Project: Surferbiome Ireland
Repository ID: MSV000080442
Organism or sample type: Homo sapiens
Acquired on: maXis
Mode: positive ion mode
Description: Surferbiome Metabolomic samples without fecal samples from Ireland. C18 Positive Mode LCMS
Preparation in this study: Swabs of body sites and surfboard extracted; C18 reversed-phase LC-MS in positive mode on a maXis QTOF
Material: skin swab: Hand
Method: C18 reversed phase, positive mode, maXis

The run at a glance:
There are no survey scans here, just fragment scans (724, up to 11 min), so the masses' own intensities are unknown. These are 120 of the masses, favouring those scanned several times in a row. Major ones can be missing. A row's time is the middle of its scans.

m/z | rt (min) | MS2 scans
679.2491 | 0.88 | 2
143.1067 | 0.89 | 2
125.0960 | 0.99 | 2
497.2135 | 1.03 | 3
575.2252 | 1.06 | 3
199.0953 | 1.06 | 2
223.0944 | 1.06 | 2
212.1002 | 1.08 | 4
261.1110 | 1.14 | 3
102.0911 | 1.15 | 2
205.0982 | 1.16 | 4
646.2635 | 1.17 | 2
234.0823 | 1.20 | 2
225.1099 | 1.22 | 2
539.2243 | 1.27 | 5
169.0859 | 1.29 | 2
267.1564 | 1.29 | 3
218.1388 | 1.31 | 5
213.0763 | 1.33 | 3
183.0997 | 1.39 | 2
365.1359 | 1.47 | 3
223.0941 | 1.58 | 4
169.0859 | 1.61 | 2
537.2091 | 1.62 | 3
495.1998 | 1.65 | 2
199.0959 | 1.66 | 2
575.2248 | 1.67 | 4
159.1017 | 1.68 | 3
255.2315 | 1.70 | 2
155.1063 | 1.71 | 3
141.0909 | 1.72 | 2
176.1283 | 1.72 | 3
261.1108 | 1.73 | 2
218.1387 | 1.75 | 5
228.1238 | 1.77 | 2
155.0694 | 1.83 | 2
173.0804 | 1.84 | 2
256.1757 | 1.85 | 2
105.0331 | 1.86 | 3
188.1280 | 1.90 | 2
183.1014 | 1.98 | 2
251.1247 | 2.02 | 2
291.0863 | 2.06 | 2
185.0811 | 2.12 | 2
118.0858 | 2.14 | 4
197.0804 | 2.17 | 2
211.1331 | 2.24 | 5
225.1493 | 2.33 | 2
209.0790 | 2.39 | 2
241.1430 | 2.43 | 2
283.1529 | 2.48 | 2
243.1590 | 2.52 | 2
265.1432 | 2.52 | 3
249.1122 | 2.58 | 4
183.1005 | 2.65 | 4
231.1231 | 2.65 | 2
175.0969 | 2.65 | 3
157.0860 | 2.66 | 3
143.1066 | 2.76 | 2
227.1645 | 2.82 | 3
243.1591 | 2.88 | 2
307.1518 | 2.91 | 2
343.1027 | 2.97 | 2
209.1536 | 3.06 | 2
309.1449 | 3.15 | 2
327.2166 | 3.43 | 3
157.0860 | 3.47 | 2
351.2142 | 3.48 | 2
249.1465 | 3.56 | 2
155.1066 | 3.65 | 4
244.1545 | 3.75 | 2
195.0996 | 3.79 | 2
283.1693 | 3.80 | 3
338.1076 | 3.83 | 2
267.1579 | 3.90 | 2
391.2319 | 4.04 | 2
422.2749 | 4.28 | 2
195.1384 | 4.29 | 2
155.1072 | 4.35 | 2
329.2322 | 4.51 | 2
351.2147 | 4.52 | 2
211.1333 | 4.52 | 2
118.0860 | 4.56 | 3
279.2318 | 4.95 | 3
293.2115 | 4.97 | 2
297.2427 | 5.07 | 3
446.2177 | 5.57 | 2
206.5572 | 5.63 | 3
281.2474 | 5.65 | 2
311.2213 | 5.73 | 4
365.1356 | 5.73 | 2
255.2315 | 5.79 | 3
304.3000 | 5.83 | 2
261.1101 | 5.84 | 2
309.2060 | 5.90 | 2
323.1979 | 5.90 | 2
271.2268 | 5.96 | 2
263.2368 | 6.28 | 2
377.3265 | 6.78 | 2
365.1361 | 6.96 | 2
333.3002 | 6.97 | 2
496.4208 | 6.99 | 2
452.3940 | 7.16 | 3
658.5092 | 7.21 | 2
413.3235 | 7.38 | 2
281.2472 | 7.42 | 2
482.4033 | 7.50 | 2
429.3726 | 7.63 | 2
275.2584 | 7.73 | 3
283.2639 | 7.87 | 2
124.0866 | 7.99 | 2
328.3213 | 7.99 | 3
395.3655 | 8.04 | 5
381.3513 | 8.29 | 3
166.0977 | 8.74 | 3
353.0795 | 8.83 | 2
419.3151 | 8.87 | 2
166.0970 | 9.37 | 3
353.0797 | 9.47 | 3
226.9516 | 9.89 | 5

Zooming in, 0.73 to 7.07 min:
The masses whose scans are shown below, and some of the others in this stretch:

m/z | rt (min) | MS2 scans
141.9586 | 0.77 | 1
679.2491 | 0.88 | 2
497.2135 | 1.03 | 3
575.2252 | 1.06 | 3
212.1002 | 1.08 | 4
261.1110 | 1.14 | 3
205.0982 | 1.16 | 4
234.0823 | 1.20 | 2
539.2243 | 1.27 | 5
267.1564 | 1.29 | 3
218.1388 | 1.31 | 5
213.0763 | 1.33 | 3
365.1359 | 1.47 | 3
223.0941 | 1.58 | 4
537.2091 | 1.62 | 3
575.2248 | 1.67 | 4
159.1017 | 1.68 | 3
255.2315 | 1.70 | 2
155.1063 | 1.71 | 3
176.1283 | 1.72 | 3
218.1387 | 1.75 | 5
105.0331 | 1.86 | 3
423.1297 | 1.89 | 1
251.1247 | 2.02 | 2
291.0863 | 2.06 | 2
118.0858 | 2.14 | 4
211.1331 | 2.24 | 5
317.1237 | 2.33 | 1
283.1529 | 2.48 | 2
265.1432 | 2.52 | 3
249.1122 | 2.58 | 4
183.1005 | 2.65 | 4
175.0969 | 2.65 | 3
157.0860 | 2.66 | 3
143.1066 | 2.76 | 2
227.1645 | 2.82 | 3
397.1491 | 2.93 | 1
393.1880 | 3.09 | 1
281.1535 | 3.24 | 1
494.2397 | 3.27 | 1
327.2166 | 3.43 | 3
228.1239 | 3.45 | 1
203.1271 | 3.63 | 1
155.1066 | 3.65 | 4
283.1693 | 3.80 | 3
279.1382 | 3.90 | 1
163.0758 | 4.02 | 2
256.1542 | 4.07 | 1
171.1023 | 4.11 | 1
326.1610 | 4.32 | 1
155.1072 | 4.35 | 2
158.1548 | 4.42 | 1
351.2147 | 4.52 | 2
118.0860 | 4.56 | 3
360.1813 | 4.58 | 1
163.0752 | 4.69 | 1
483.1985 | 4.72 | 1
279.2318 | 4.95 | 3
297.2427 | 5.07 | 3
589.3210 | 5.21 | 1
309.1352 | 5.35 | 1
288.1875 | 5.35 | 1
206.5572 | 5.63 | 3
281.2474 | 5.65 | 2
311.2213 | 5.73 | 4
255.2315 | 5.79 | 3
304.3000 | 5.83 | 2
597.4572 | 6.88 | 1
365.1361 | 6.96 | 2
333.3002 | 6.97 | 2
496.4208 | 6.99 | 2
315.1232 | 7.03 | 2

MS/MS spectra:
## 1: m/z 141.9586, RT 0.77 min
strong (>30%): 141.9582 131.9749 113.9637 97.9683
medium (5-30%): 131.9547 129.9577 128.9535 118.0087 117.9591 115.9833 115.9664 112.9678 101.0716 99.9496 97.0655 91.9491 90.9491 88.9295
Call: Mass differences fit CO to 113.9637, CO2 to 97.9683. No confident formula. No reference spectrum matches.

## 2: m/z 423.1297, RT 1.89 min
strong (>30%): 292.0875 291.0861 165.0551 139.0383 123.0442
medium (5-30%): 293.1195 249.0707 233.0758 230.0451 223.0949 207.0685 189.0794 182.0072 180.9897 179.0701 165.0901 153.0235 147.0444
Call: [M+H]+ of C20H22O10; a weak lead is Oc1ccc(C2Oc3cc(OC4OCC(O)C(O)C4O)cc(O)c3CC2O)cc1O or something close to it. Estimated probability 0.57. Likely class: Flavonoids.
Fragment ions: m/z 123.0442 C7H7O2+; m/z 139.0383 C7H7O3+; m/z 147.0444 C9H7O2+; m/z 165.0551 C9H9O3+; m/z 165.0901 C10H13O2+; m/z 179.0701 C10H11O3+; m/z 291.0861 C15H15O6+
Structure candidates for C20H22O10 [M+H]+, most likely first: Oc1ccc(C2Oc3cc(OC4OCC(O)C(O)C4O)cc(O)c3CC2O)cc1O, p=19%; OCC1OC(Oc2cc(O)c3c(c2)OC(c2ccc(O)c(O)c2)C(O)C3)C(O)C1O, p=8%; Oc1cc(O)c2c(c1)OC(c1ccc(O)c(O)c1)C(OC1OCC(O)C(O)C1O)C2, p=4%; OCC1OC(OC2Cc3c(O)cc(O)cc3OC2c2ccc(O)c(O)c2)C(O)C1O, p=3%; not listed, p=66%

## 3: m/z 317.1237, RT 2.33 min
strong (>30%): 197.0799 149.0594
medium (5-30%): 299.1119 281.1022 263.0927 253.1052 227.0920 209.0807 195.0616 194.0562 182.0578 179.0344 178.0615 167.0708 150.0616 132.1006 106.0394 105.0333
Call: Likely formula C14H20O8 ([M+H]+, ion C14H21O8+). Estimated probability 0.86.
Fragment ions: m/z 105.0333 C7H5O+; m/z 149.0594 C9H9O2+; m/z 167.0708 C9H11O3+; m/z 178.0615 C10H10O3+•; m/z 182.0578 C9H10O4+•; m/z 194.0562 C10H10O4+•; m/z 197.0799 C10H13O4+; m/z 209.0807 C11H13O4+; m/z 227.0920 C11H15O5+ (C3H6O3 lost); m/z 263.0927 C14H15O5+ (3 H2O lost); m/z 281.1022 C14H17O6+ (2 H2O lost); m/z 299.1119 C14H19O7+ (H2O lost)

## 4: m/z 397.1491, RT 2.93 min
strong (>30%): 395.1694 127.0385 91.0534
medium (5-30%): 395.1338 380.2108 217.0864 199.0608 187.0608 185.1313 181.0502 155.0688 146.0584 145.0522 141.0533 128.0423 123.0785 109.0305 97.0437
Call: Best ion formula, uncertain: C19H25O9+.

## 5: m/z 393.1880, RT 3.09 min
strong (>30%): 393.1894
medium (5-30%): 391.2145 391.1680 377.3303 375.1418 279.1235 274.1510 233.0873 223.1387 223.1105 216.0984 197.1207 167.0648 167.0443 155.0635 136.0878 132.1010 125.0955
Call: Best ion formula, uncertain: C19H30NaO7+. Another ion of the same compound would help confirm this.

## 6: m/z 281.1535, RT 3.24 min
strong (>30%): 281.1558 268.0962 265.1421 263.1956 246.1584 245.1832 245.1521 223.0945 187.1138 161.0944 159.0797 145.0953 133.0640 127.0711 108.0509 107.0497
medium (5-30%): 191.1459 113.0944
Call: Low-mass fragments fit 107.0497 C7H7O+. No confident formula. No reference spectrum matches.

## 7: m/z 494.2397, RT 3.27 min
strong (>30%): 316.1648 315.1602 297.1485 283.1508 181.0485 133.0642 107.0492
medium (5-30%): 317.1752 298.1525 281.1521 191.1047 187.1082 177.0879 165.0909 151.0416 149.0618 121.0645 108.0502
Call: [M+NH4]+ of C25H32O9; a weak lead is O=C(CCc1ccc(O)cc1)CC(CCc1ccc(O)cc1)OC1OC(CO)C(O)C(O)C1O or something close to it. Estimated probability 0.57. Likely class: Diarylheptanoids.
Fragment ions: m/z 107.0492 C7H7O+; m/z 121.0645 C8H9O+; m/z 133.0642 C9H9O+; m/z 165.0909 C10H13O2+; m/z 181.0485 C9H9O4+; m/z 281.1521 C19H21O2+; m/z 297.1485 C19H21O3+; m/z 315.1602 C19H23O4+; m/z 317.1752 C19H25O4+

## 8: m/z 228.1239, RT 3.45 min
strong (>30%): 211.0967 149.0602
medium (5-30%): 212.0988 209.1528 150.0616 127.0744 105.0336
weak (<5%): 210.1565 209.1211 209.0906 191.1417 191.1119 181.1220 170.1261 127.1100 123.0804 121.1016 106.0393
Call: Likely formula C11H14O4 ([M+NH4]+, ion C11H18NO4+). Estimated probability 0.96. Likely class: Benzene and substituted derivatives.
Fragment ions: m/z 105.0336 C7H5O+; m/z 127.0744 C7H11O2+; m/z 149.0602 C9H9O2+; m/z 211.0967 C11H15O4+ (NH3 lost)
Structure candidates for C11H14O4 [M+NH4]+, most likely first: 2-(2-Hydroxyethoxy)ethyl benzoate, O=C(OCCOCCO)c1ccccc1, p=53%; not listed, p=47%

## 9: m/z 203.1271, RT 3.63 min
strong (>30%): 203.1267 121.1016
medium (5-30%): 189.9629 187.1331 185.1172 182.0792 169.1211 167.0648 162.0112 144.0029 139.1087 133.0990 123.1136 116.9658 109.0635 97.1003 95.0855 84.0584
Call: Composition C10H19O4+; not identified further. This scan alone may not settle the call.

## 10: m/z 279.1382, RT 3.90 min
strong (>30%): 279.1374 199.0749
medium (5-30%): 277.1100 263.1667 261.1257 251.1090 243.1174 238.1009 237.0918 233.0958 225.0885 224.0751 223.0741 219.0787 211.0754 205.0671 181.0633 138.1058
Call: Best ion formula, uncertain: C19H19O2+.

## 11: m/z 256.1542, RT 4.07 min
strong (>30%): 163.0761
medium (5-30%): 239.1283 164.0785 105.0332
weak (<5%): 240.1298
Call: Composition C13H22NO4+; not identified further. Estimated probability 1.00. Likely class: Benzene and substituted derivatives.
Fragment ions: m/z 105.0332 C7H5O+; m/z 163.0761 C10H11O2+; m/z 239.1283 C13H19O4+ (NH3 lost)

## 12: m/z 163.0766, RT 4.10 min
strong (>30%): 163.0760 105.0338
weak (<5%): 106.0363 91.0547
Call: Composition C10H11O2+; not identified further. May be an in-source fragment. Estimated probability 1.00.
Fragment ions: m/z 105.0338 C7H5O+ (C3H6O lost); m/z 163.0760 C10H11O2+ precursor

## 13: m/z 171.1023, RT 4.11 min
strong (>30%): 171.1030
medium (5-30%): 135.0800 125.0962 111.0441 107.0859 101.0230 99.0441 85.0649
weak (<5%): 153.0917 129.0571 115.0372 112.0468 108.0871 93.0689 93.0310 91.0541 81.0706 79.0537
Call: Composition C9H15O3+; not identified further. Estimated probability 1.00.
Fragment ions: m/z 79.0537 C6H7+ (C3H8O3 lost); m/z 81.0706 C6H9+ (C3H6O3 lost); m/z 85.0649 C5H9O+ (C4H6O2 lost); m/z 91.0541 C7H7+; m/z 93.0689 C7H9+ (C2H6O3 lost); m/z 99.0441 C5H7O2+ (C4H8O lost); m/z 101.0230 C4H5O3+ (C5H10 lost); m/z 107.0859 C8H11+ (CH2O2 + H2O lost); m/z 111.0441 C6H7O2+ (C3H8O lost); m/z 125.0962 C8H13O+ (CH2O2 lost); m/z 135.0800 C9H11O+ (2 H2O lost); m/z 153.0917 C9H13O2+ (H2O lost); m/z 171.1030 C9H15O3+ precursor

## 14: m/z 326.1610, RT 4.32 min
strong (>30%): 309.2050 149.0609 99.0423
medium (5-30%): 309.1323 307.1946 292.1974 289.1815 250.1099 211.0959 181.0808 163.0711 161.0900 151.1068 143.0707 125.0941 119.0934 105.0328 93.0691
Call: Best ion formula, uncertain: C16H24NO6+. Much of the strong signal is not assigned to this ion.

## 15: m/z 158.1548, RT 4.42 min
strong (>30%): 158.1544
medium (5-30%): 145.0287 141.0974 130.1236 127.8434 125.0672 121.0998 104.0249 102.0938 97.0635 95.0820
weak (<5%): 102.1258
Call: Best ion formula, uncertain: C9H20NO+. This scan alone may not settle the call.

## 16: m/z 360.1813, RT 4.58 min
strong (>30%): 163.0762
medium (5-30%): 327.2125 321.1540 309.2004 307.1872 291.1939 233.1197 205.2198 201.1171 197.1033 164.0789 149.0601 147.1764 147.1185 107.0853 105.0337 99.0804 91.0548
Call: Composition C20H26NO5+; not identified further. Estimated probability 0.96.
Fragment ions: m/z 91.0548 C7H7+; m/z 99.0804 C6H11O+; m/z 105.0337 C7H5O+; m/z 107.0853 C8H11+; m/z 149.0601 C9H9O2+; m/z 163.0762 C10H11O2+

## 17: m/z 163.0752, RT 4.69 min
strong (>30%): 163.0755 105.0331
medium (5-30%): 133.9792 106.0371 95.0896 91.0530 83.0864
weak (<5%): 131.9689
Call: Likely formula C10H10O2 ([M+H]+, ion C10H11O2+). Estimated probability 0.96.
Fragment ions: m/z 105.0331 C7H5O+ (C3H6O lost); m/z 163.0755 C10H11O2+ precursor

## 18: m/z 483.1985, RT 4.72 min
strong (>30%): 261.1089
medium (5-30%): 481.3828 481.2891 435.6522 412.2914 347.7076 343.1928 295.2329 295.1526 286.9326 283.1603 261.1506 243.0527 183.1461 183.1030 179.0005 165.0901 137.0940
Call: No confident formula. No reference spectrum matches.

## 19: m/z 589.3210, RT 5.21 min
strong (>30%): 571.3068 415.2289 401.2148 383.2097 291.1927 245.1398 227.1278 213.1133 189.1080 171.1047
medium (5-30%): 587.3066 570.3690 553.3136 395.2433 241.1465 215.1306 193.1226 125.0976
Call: Best ion formula, uncertain: C29H49O12+. This scan alone may not settle the call.

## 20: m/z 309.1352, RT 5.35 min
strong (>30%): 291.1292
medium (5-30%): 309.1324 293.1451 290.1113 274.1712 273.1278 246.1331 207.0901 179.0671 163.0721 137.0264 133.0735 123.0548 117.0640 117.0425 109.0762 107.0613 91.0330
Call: Best ion formula, uncertain: C17H17N4O2+.

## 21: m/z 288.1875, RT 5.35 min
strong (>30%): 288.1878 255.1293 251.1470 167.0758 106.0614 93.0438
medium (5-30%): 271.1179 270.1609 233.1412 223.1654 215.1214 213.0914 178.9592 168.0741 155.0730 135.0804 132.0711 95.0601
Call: No confident formula. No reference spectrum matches.

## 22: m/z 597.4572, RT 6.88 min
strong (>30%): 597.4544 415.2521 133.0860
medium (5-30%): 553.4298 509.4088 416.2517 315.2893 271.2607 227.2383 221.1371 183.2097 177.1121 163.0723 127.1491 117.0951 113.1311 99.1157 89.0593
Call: Likely formula C31H64O10 ([M+H]+, ion C31H65O10+). Estimated probability 0.80. Likely class: Organooxygen compounds.
Fragment ions: m/z 89.0593 C4H9O2+; m/z 127.1491 C9H19+; m/z 133.0860 C6H13O3+; m/z 177.1121 C8H17O4+; m/z 183.2097 C13H27+; m/z 221.1371 C10H21O5+; m/z 227.2383 C15H31O+; m/z 315.2893 C19H39O3+; m/z 415.2521 C18H39O10+; m/z 553.4298 C29H61O9+ (C2H4O lost); m/z 597.4544 C31H65O10+ precursor
Structure candidates for C31H64O10 [M+H]+, most likely first: CCCCCCCCCCCCCOCCOCCOCCOCCOCCOCCOCCOCCOCCO, p=35%; CCCCCCCCCCC(C)COCCOCCOCCOCCOCCOCCOCCOCCOCCO, p=4%; CC(C)CCCCCCCCCCOCCOCCOCCOCCOCCOCCOCCOCCOCCO, p=4%; CCCCCCCC(CCCCC)OCCOCCOCCOCCOCCOCCOCCOCCOCCO, p=3%; not listed, p=54%

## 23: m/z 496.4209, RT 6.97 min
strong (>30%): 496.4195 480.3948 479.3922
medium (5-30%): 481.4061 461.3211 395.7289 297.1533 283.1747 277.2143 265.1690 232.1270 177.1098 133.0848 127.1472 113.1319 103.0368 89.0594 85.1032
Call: Best ion formula, uncertain: C26H58NO7+.

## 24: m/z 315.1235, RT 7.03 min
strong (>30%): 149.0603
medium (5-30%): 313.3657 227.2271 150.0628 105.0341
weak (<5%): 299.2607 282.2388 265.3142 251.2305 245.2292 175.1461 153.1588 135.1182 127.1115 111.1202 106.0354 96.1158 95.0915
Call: [M+H]+ of C18H18O5; a weak lead is Diethylene glycol dibenzoate, O=C(OCCOCCOC(=O)c1ccccc1)c1ccccc1 or something close to it. This scan alone may not settle the call. Estimated probability 0.69.
Fragment ions: m/z 105.0341 C7H5O+; m/z 149.0603 C9H9O2+
Structure candidates for C18H18O5 [M+H]+, most likely first: Diethylene glycol dibenzoate, O=C(OCCOCCOC(=O)c1ccccc1)c1ccccc1, p=31%; not listed, p=69%

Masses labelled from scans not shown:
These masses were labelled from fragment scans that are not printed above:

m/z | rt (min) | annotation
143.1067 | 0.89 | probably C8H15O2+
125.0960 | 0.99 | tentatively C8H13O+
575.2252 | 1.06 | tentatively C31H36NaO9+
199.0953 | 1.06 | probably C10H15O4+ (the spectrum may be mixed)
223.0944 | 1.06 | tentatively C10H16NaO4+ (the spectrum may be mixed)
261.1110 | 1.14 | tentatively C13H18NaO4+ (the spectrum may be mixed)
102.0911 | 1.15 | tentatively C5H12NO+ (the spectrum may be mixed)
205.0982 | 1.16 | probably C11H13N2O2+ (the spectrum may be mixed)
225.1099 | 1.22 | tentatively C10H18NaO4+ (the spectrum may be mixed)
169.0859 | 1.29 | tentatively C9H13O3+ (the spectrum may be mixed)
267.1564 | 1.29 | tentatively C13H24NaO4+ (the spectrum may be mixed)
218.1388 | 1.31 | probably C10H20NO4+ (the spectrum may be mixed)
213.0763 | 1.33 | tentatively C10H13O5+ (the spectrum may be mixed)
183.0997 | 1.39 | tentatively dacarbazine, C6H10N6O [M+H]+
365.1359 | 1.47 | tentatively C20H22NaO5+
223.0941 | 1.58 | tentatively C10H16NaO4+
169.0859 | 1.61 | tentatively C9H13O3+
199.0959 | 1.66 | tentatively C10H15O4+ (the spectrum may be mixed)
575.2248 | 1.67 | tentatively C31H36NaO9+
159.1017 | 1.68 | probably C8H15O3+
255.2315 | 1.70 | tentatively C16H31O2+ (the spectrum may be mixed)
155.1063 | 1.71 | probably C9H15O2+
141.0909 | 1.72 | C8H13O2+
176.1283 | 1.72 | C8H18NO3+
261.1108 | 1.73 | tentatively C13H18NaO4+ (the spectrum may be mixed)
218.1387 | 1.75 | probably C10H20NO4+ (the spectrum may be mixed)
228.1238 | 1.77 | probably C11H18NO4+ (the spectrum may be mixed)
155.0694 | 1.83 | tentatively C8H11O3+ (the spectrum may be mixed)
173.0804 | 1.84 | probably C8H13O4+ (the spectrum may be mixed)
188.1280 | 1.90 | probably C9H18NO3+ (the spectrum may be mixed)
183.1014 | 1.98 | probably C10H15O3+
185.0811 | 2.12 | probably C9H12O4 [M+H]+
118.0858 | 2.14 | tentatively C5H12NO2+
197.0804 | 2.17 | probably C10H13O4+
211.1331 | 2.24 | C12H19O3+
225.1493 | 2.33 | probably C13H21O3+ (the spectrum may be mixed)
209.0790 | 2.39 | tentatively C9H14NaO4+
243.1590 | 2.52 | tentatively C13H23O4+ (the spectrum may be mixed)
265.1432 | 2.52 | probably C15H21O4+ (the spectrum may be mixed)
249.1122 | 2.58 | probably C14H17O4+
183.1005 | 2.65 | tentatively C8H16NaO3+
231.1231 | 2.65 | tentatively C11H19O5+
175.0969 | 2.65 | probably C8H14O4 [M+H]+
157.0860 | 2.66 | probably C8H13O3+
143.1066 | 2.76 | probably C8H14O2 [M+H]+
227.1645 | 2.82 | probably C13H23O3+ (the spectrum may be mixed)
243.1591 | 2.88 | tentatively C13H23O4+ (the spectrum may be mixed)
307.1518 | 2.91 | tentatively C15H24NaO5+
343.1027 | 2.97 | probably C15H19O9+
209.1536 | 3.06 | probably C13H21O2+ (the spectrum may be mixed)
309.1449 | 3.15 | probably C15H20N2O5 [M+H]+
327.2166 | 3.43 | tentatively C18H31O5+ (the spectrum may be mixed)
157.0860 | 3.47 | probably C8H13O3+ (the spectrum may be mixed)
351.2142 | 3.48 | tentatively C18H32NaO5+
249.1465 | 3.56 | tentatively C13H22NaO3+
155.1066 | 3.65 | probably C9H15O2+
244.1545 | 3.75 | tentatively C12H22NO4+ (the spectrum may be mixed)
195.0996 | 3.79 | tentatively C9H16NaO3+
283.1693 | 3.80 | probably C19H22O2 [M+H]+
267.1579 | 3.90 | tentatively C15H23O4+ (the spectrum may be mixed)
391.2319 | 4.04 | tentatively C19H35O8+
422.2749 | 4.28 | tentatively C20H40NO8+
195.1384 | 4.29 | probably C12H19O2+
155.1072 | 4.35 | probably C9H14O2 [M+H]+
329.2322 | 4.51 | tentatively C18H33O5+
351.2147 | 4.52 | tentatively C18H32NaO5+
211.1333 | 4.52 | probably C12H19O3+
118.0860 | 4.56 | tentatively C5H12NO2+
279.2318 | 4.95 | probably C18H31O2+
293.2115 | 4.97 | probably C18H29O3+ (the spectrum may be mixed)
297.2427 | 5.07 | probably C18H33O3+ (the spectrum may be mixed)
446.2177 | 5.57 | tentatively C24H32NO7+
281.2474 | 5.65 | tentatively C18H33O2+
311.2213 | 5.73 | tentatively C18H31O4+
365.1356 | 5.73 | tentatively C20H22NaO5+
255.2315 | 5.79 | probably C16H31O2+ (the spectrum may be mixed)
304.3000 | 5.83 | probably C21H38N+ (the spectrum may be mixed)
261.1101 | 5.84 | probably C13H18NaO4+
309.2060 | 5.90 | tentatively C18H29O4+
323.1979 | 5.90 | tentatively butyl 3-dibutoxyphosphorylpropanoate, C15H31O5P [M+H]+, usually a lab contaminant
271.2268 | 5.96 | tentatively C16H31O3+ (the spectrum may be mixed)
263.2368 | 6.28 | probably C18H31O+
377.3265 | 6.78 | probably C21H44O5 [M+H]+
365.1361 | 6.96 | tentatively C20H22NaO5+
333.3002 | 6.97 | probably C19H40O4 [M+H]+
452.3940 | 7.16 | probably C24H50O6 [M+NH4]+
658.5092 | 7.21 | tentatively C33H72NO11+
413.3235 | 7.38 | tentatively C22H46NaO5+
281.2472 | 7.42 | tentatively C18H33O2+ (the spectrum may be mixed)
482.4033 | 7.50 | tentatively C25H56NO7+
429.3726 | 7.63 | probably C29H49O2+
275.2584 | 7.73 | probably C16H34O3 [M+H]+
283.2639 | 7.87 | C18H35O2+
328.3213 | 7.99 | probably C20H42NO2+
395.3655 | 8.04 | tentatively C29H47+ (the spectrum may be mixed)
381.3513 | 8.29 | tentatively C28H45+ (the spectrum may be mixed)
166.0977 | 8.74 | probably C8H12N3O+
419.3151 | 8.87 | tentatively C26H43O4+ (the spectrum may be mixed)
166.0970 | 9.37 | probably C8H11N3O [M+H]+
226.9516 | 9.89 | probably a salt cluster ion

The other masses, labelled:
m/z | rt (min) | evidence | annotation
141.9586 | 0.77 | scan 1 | not assigned
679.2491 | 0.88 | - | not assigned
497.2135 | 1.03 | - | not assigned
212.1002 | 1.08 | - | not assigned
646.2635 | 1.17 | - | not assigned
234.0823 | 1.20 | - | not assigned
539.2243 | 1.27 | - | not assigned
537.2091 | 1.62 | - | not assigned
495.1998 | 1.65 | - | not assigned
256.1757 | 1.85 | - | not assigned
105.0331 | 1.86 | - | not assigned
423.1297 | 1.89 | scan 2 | tentatively Oc1ccc(C2Oc3cc(OC4OCC(O)C(O)C4O)cc(O)c3CC2O)cc1O or an isomer, C20H22O10 [M+H]+
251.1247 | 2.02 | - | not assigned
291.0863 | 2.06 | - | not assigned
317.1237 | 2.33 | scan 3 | probably C14H20O8 [M+H]+
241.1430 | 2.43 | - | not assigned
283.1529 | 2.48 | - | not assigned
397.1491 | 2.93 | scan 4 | tentatively C19H25O9+
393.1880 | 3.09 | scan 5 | tentatively C19H30NaO7+
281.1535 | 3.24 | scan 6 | not assigned
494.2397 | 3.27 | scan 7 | tentatively O=C(CCc1ccc(O)cc1)CC(CCc1ccc(O)cc1)OC1OC(CO)C(O)C(O)C1O or an isomer, C25H32O9 [M+NH4]+
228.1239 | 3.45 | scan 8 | probably C11H14O4 [M+NH4]+
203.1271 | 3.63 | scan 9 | probably C10H19O4+
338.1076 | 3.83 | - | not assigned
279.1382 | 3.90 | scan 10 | tentatively C19H19O2+
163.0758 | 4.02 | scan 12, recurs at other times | C10H11O2+ (perhaps background, or a peak's tail)
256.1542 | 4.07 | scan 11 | C13H22NO4+
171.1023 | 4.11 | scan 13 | C9H15O3+
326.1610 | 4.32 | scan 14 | tentatively C16H24NO6+ (the spectrum may be mixed)
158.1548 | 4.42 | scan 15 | tentatively C9H20NO+
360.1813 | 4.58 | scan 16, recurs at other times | C20H26NO5+ (perhaps background, or a peak's tail)
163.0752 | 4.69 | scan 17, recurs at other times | probably C10H10O2 [M+H]+ (perhaps background, or a peak's tail)
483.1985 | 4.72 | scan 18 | not assigned
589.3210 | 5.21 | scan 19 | tentatively C29H49O12+
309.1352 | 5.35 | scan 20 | tentatively C17H17N4O2+
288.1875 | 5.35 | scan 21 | not assigned
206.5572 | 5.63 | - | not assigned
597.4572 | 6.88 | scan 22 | probably C31H64O10 [M+H]+
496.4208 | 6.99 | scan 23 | tentatively C26H58NO7+
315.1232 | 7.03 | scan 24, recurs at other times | tentatively Diethylene glycol dibenzoate or an isomer, C18H18O5 [M+H]+, usually a lab contaminant (perhaps background, or a peak's tail)
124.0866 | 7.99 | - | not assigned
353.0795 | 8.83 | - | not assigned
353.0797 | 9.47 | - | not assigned